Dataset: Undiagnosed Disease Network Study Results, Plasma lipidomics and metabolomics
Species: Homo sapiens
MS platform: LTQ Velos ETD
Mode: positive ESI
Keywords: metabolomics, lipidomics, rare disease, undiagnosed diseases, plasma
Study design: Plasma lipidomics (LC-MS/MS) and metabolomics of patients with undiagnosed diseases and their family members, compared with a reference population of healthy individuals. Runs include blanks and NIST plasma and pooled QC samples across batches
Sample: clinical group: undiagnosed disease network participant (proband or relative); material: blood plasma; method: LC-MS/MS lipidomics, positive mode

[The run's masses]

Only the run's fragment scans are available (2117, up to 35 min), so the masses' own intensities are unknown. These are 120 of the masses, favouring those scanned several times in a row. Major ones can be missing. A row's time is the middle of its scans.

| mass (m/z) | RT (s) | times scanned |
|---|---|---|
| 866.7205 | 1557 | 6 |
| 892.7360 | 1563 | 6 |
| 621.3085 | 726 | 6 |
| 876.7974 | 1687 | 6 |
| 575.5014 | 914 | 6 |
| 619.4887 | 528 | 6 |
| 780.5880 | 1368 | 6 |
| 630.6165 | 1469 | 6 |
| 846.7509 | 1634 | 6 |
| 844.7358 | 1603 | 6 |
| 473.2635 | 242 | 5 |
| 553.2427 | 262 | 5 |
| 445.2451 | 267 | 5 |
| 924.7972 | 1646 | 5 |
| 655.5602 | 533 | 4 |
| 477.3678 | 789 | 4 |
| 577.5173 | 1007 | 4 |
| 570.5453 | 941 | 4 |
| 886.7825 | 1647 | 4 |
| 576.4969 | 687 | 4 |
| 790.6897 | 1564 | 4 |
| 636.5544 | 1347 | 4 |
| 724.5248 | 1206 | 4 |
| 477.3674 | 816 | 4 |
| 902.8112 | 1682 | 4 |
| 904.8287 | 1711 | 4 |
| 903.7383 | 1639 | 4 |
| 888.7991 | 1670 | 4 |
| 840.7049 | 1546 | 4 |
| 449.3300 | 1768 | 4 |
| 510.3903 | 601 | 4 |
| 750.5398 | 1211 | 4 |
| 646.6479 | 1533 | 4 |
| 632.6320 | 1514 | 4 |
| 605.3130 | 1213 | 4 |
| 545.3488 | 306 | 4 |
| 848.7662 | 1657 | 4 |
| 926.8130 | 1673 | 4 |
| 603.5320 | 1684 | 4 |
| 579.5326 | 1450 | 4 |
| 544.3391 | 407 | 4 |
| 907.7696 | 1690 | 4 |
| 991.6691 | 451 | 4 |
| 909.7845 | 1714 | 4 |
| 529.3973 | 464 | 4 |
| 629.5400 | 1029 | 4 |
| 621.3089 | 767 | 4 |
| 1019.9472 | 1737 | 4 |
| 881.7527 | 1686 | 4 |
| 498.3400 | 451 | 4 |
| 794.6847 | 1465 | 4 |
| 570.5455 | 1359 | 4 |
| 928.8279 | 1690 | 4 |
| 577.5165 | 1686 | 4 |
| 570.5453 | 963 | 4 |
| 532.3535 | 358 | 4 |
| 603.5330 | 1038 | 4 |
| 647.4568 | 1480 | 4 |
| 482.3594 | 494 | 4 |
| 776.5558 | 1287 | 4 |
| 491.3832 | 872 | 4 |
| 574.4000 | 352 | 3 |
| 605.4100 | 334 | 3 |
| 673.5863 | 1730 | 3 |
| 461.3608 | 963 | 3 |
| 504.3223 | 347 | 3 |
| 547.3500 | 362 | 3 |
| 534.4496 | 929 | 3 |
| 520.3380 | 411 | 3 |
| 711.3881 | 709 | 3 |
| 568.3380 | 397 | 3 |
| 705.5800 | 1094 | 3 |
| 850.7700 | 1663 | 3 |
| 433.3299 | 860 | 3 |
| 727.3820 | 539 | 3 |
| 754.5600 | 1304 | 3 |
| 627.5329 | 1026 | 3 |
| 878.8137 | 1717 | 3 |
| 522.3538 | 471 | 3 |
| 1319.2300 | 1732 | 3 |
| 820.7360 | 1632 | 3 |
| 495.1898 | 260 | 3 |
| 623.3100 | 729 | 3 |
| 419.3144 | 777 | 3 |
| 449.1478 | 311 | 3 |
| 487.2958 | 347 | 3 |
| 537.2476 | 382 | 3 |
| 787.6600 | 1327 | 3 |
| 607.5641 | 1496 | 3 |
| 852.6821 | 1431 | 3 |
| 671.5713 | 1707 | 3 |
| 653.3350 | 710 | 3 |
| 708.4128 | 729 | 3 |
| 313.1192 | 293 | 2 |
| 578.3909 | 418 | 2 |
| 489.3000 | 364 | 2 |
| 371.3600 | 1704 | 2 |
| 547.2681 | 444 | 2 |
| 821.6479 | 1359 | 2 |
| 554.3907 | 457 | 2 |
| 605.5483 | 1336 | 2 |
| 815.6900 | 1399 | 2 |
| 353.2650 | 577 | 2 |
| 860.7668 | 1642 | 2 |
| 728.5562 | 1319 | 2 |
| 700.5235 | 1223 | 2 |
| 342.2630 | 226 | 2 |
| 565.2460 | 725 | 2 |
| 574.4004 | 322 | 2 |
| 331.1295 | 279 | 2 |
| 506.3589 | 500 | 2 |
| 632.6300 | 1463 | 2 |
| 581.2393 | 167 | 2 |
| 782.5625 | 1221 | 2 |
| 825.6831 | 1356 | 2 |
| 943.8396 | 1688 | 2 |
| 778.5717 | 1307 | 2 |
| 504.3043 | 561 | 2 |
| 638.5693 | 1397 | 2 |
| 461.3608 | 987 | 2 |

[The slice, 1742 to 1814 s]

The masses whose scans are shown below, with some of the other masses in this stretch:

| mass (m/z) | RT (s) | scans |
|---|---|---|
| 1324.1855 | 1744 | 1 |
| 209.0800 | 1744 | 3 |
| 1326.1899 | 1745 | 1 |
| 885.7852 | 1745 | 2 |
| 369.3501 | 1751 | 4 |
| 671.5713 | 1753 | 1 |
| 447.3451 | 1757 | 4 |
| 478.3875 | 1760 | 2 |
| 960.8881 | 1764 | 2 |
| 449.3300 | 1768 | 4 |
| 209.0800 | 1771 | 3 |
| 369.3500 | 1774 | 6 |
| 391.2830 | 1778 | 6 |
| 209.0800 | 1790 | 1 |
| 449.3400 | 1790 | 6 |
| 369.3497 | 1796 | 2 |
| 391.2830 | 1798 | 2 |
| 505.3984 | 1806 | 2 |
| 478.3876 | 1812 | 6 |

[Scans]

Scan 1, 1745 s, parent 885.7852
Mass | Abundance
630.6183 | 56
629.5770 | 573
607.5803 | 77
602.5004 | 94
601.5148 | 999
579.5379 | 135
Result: Best ion formula, uncertain: C55H106NaO6+.
Fragment ions: m/z 601.5148 C37H70NaO4+

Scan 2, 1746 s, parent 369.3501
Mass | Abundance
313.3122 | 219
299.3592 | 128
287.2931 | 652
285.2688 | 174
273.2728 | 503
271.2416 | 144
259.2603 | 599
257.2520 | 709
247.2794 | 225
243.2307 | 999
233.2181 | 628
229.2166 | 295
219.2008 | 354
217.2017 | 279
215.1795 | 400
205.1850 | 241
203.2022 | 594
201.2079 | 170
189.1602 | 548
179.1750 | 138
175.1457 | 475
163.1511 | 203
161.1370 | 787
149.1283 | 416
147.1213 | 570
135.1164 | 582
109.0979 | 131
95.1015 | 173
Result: Best ion formula, uncertain: C27H45+. This scan alone may not settle the call. Much of the strong signal is not assigned to this ion.

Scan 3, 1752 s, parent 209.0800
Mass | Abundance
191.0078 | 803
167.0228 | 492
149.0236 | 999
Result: Ion C11H13O4+, likely [M+H]+ of C11H12O4; structure open. Much of the strong signal is not assigned to this ion.

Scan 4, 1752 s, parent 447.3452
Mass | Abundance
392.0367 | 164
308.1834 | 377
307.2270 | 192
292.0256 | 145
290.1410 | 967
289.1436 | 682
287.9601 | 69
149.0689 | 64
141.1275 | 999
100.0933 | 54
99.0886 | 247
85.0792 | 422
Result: Composition C28H47O4+; not identified further. Much of the strong signal is not assigned to this ion.

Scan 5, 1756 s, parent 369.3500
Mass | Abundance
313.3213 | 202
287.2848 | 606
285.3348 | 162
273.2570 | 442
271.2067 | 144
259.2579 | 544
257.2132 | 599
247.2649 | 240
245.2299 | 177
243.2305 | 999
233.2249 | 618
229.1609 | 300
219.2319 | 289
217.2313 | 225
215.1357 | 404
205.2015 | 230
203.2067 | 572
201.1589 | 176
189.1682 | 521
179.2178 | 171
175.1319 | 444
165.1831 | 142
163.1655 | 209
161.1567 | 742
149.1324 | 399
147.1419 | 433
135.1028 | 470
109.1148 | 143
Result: Best ion formula, uncertain: C27H45+. This scan alone may not settle the call. Much of the strong signal is not assigned to this ion.

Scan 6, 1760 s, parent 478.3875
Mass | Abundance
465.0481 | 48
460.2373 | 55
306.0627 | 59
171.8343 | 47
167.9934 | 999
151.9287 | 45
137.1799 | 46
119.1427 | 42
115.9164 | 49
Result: Best ion formula, uncertain: C29H52NO4+.

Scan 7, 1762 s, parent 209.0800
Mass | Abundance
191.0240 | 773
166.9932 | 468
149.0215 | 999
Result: Composition C11H13O4+; not identified further. This scan alone may not settle the call. Much of the strong signal is not assigned to this ion.

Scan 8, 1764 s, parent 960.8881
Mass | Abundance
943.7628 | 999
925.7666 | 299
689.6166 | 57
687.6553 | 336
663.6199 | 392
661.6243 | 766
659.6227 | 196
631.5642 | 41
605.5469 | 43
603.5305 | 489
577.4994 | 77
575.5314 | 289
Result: Composition C61H118NO6+; not identified further. This scan alone may not settle the call.

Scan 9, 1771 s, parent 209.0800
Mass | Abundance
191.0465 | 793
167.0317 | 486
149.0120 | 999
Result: Best ion formula, uncertain: C11H13O4+. This scan alone may not settle the call. Much of the strong signal is not assigned to this ion.

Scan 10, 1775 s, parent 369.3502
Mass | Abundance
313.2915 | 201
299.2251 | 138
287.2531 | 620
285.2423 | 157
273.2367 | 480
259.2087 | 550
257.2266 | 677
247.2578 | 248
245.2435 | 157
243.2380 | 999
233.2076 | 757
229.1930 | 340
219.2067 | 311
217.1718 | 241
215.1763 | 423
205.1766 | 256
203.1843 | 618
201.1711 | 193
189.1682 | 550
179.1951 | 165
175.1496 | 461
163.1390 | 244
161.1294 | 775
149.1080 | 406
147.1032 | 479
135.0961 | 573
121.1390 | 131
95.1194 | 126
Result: Best ion formula, uncertain: C27H45+. This scan alone may not settle the call. Much of the strong signal is not assigned to this ion.

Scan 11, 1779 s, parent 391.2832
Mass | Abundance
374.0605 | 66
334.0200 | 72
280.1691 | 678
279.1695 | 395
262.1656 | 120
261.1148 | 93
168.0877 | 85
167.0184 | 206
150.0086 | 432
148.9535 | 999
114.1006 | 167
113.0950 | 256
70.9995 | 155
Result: Best ion formula, uncertain: C24H39O4+. This scan alone may not settle the call. Much of the strong signal is not assigned to this ion.

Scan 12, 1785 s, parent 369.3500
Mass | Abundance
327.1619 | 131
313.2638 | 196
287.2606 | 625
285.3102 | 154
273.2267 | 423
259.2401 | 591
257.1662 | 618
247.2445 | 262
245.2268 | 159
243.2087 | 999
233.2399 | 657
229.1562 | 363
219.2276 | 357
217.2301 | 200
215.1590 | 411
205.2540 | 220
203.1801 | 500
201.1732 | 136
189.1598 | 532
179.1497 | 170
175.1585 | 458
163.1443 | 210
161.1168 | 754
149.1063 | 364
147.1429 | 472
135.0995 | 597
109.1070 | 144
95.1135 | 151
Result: Best ion formula, uncertain: C27H45+. This scan alone may not settle the call. Much of the strong signal is not assigned to this ion.

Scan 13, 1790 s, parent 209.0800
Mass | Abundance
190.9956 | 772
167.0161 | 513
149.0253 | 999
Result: Best ion formula, uncertain: C11H13O4+. Much of the strong signal is not assigned to this ion.

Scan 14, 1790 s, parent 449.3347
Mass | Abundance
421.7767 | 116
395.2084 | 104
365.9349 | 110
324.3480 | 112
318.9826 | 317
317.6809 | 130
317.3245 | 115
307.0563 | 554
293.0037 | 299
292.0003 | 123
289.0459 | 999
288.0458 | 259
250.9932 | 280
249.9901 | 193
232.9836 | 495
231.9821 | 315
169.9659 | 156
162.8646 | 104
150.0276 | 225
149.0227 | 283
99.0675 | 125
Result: Best ion formula, uncertain: C26H45N2O4+. This scan alone may not settle the call.

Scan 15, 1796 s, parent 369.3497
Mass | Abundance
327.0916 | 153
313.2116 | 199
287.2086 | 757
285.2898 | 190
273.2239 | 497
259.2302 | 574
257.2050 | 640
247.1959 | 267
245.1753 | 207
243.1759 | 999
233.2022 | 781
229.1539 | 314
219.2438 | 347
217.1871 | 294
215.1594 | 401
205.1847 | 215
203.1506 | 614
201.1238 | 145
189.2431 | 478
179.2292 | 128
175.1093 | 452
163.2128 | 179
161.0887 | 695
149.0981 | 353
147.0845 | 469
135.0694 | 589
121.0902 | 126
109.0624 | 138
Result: Best ion formula, uncertain: C27H45+. This scan alone may not settle the call. Much of the strong signal is not assigned to this ion.

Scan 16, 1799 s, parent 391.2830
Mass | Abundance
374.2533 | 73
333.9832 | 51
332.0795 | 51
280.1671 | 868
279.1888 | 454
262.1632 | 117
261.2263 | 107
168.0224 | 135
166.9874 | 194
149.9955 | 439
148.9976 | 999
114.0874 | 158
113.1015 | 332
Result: Composition C24H39O4+; not identified further. This scan alone may not settle the call. Much of the strong signal is not assigned to this ion.

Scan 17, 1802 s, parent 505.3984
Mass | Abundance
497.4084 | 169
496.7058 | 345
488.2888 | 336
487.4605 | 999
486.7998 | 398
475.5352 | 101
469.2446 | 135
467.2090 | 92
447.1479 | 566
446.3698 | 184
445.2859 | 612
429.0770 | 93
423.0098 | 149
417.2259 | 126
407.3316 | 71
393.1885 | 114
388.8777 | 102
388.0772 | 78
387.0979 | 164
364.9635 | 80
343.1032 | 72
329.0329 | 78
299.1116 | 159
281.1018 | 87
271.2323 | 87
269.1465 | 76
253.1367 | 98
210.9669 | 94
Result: Best ion formula, uncertain: C30H53N2O4+. This scan alone may not settle the call.

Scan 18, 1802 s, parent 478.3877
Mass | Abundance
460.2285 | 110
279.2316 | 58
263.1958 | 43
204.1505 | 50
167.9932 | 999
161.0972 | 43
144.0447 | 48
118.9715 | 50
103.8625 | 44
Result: Best ion formula, uncertain: C29H52NO4+. This scan alone may not settle the call.

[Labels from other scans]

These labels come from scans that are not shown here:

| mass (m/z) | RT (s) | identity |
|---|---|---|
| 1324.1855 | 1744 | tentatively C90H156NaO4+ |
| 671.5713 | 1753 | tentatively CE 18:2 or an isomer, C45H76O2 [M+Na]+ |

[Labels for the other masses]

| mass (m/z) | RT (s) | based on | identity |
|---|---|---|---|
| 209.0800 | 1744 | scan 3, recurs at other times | probably C11H12O4 [M+H]+ (the spectrum may be mixed) (perhaps background, or a peak's tail) |
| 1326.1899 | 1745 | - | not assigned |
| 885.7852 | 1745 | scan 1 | tentatively C55H106NaO6+ |
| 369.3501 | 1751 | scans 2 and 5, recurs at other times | tentatively C27H45+ (the spectrum may be mixed) (perhaps background, or a peak's tail) |
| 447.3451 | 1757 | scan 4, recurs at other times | probably C28H47O4+ (the spectrum may be mixed) (perhaps background, or a peak's tail) |
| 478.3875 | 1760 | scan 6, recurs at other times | tentatively C29H52NO4+ (perhaps background, or a peak's tail) |
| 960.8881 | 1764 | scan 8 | probably C61H118NO6+ |
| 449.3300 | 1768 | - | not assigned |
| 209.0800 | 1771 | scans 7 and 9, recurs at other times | probably C11H13O4+ (the spectrum may be mixed) (perhaps background, or a peak's tail) |
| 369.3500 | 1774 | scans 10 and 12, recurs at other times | tentatively C27H45+ (the spectrum may be mixed) (perhaps background, or a peak's tail) |
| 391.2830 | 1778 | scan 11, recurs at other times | tentatively C24H39O4+ (the spectrum may be mixed) (perhaps background, or a peak's tail) |
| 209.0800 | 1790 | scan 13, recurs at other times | tentatively C11H13O4+ (the spectrum may be mixed) (perhaps background, or a peak's tail) |
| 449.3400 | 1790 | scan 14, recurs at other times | tentatively C26H45N2O4+ (perhaps background, or a peak's tail) |
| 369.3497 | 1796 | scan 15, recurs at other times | tentatively C27H45+ (the spectrum may be mixed) (perhaps background, or a peak's tail) |
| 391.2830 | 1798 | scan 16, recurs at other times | probably C24H39O4+ (the spectrum may be mixed) (perhaps background, or a peak's tail) |
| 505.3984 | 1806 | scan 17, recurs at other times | tentatively C30H53N2O4+ (perhaps background, or a peak's tail) |
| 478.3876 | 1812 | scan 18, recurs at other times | tentatively C29H52NO4+ (perhaps background, or a peak's tail) |